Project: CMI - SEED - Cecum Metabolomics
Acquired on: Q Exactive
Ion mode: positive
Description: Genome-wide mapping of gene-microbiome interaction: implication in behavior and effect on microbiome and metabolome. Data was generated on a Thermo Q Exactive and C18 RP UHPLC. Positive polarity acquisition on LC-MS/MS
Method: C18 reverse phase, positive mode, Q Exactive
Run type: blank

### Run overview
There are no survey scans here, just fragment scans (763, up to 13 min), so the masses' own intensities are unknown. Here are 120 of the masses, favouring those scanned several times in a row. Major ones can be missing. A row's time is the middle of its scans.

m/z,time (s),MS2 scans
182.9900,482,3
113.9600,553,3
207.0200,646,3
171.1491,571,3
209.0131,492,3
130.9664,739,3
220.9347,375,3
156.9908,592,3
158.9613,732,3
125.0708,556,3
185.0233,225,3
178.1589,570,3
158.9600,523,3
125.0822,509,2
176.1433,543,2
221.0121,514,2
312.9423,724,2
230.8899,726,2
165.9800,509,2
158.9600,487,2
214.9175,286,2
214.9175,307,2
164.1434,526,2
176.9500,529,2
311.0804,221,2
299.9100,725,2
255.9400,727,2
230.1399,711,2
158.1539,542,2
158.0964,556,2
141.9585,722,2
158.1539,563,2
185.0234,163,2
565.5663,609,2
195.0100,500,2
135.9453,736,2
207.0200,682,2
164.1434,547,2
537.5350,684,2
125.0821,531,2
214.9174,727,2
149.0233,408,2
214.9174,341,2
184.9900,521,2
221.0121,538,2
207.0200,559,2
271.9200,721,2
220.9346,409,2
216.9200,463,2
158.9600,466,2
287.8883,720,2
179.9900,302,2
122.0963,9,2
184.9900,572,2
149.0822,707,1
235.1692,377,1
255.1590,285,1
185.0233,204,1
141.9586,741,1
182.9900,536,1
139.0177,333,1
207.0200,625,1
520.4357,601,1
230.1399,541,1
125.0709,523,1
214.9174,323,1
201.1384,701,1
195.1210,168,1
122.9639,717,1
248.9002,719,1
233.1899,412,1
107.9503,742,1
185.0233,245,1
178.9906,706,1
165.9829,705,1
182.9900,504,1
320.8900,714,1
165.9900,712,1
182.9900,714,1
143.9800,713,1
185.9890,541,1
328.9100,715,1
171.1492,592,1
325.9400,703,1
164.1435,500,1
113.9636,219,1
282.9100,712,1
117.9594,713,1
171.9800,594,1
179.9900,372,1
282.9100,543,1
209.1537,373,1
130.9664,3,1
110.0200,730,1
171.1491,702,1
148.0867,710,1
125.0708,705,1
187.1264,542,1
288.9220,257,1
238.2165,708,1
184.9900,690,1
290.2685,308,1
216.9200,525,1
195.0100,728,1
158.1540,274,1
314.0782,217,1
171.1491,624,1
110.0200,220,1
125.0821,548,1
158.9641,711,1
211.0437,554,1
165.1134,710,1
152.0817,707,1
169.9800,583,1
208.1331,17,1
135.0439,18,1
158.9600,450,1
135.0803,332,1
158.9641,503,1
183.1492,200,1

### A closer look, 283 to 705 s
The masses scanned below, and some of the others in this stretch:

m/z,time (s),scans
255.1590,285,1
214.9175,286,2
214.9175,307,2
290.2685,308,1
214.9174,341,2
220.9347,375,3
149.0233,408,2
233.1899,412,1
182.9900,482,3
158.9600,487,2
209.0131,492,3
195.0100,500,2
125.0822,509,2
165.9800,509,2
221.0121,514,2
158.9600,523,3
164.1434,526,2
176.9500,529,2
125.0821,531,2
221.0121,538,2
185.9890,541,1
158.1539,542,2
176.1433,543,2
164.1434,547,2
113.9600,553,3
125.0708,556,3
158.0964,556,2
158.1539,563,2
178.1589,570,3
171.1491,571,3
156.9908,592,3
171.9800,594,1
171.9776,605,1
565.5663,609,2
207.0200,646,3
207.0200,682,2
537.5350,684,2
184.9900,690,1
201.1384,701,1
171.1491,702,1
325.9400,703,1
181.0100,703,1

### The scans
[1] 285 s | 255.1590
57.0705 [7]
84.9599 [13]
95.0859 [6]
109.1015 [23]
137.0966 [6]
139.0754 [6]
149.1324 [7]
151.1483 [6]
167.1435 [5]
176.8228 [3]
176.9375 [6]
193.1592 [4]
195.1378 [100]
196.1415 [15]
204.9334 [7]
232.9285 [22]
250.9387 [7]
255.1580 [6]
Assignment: Likely formula C14H22O4 ([M+H]+, ion C14H23O4+). Confidence 0.90.
Peak formulas, by exact mass:
- 255.1580 = C14H23O4+ precursor
- 195.1378 = C12H19O2+ loss of C2H4O2
- 193.1592 = C13H21O+ loss of CH2O3
- 167.1435 = C11H19O+ loss of C3H4O3
- 151.1483 = C11H19+
- 149.1324 = C11H17+
- 139.0754 = C8H11O2+
- 137.0966 = C9H13O+
- 109.1015 = C8H13+
- 95.0859 = C7H11+
- 57.0705 = C4H9+

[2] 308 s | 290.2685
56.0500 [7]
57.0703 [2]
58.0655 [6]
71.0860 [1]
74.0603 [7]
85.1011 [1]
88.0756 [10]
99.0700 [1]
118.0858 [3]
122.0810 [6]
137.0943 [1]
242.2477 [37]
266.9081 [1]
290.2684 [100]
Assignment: Composition C16H36NO3+; not identified further. Confidence 0.99. Likely class: Organonitrogen compounds.
Peak formulas, by exact mass:
- 290.2684 = C16H36NO3+ precursor
- 242.2477 = C15H32NO+ loss of CH4O2
- 122.0810 = C4H12NO3+
- 118.0858 = C5H12NO2+
- 88.0756 = C4H10NO+
- 74.0603 = C3H8NO+
- 58.0655 = C3H8N+
- 57.0703 = C4H9+
- 56.0500 = C3H6N+

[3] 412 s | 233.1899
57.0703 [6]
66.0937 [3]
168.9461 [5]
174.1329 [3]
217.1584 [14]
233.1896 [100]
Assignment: Composition C16H25O+; not identified further. Confidence 0.95.
Peak formulas, by exact mass:
- 233.1896 = C16H25O+ precursor
- 217.1584 = C15H21O+ loss of CH4
- 57.0703 = C4H9+

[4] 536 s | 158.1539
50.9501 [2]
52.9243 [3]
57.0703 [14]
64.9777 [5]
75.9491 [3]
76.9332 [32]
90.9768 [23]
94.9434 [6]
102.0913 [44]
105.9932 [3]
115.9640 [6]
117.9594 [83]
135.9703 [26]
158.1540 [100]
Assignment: Likely formula C9H19NO ([M+H]+, ion C9H20NO+).

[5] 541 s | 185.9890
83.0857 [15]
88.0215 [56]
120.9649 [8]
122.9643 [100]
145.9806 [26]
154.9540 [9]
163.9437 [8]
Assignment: Reads as inorganic or metal-containing ion. Confidence 0.80.

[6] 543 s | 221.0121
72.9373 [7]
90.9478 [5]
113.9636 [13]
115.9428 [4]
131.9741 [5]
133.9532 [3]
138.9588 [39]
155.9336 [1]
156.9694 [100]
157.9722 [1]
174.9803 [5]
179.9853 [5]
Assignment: Reads as inorganic or metal-containing ion. Confidence 0.80.

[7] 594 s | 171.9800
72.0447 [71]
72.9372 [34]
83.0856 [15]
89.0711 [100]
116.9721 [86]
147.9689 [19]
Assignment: No formula scored well. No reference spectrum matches.

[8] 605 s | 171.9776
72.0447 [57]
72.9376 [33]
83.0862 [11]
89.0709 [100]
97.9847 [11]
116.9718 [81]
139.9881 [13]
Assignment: No formula scored well. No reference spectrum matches.

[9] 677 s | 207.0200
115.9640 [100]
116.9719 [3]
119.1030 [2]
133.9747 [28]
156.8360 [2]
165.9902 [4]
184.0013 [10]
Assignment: Reads as inorganic or metal-containing ion. This scan alone may not settle the call. Confidence 0.78.

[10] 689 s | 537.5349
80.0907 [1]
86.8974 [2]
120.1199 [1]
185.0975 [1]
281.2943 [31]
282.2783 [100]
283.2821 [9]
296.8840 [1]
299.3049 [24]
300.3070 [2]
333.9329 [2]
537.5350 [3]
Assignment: Tentatively N-[2-(hexadecanoylamino)ethyl]hexadecanamide, CCCCCCCCCCCCCCCC(=O)NCCNC(=O)CCCCCCCCCCCCCCC or a related isomer (C34H68N2O2, [M+H]+). Confidence 0.68. Likely class: Fatty Acyls.
Peak formulas, by exact mass:
- 537.5350 = C34H69N2O2+ precursor
- 299.3049 = C18H39N2O+
- 282.2783 = C18H36NO+
- 281.2943 = C18H37N2+

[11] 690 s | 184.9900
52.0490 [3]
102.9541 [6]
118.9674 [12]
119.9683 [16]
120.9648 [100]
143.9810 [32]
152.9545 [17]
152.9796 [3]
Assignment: Reads as inorganic or metal-containing ion. Confidence 0.80.

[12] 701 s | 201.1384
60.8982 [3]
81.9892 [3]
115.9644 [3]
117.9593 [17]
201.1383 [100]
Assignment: Tentative composition C13H17N2+. This scan alone may not settle the call.

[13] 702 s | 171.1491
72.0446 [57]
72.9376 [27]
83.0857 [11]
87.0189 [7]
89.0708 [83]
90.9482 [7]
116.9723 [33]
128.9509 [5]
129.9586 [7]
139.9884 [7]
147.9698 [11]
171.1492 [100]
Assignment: Tentatively 3-Cyclohexyl-1,1-dimethylurea, CN(C)C(=O)NC1CCCCC1 (C9H18N2O, [M+H]+). Confidence 0.58.
Peak formulas, by exact mass:
- 171.1492 = C9H19N2O+ precursor
- 89.0708 = C3H9N2O+ loss of C6H10
- 83.0857 = C6H11+ loss of C3H8N2O
- 72.0446 = C3H6NO+ loss of C6H13N
Candidates for C9H18N2O [M+H]+, with the chance of each:
- 0.58 3-Cyclohexyl-1,1-dimethylurea, CN(C)C(=O)NC1CCCCC1
- 0.42 none of these

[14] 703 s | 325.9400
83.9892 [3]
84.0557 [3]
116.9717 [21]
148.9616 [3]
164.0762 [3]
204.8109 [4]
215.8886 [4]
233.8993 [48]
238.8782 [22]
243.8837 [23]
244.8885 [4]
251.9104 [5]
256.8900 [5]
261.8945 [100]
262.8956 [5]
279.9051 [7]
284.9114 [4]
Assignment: Reads as inorganic or metal-containing ion. Confidence 0.80.

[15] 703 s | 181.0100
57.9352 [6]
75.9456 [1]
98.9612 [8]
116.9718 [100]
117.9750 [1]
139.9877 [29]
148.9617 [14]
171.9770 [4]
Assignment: Reads as inorganic or metal-containing ion. Confidence 0.80.

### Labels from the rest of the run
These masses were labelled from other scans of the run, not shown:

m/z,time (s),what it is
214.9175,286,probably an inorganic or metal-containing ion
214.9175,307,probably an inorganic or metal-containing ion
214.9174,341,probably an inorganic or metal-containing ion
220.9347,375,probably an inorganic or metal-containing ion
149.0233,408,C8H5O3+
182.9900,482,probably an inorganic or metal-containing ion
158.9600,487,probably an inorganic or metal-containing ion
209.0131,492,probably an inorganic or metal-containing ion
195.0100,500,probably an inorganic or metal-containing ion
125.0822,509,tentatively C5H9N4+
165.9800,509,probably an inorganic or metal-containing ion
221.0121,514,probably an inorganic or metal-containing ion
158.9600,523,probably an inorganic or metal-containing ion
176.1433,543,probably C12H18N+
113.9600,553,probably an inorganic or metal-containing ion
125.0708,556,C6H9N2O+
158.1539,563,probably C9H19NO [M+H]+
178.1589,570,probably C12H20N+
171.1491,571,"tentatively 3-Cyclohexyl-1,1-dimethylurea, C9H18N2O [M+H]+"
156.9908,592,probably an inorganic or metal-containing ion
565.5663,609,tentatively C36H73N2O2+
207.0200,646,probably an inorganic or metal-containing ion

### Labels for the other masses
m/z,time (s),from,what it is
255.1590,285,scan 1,probably C14H22O4 [M+H]+
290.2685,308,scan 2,C16H36NO3+
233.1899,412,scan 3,C16H25O+
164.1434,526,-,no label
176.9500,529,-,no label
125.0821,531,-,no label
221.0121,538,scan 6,probably an inorganic or metal-containing ion
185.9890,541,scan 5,probably an inorganic or metal-containing ion
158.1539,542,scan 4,probably C9H19NO [M+H]+
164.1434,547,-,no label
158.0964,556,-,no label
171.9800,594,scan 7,no label
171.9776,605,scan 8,no label
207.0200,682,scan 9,probably an inorganic or metal-containing ion
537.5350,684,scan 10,"tentatively N-[2-(hexadecanoylamino)ethyl]hexadecanamide or an isomer, C34H68N2O2 [M+H]+, usually a lab contaminant"
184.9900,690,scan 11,probably an inorganic or metal-containing ion
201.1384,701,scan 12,tentatively C13H17N2+
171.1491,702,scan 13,"tentatively 3-Cyclohexyl-1,1-dimethylurea, C9H18N2O [M+H]+"
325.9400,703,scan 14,probably an inorganic or metal-containing ion
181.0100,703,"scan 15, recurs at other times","probably an inorganic or metal-containing ion (perhaps background, or a peak's tail)"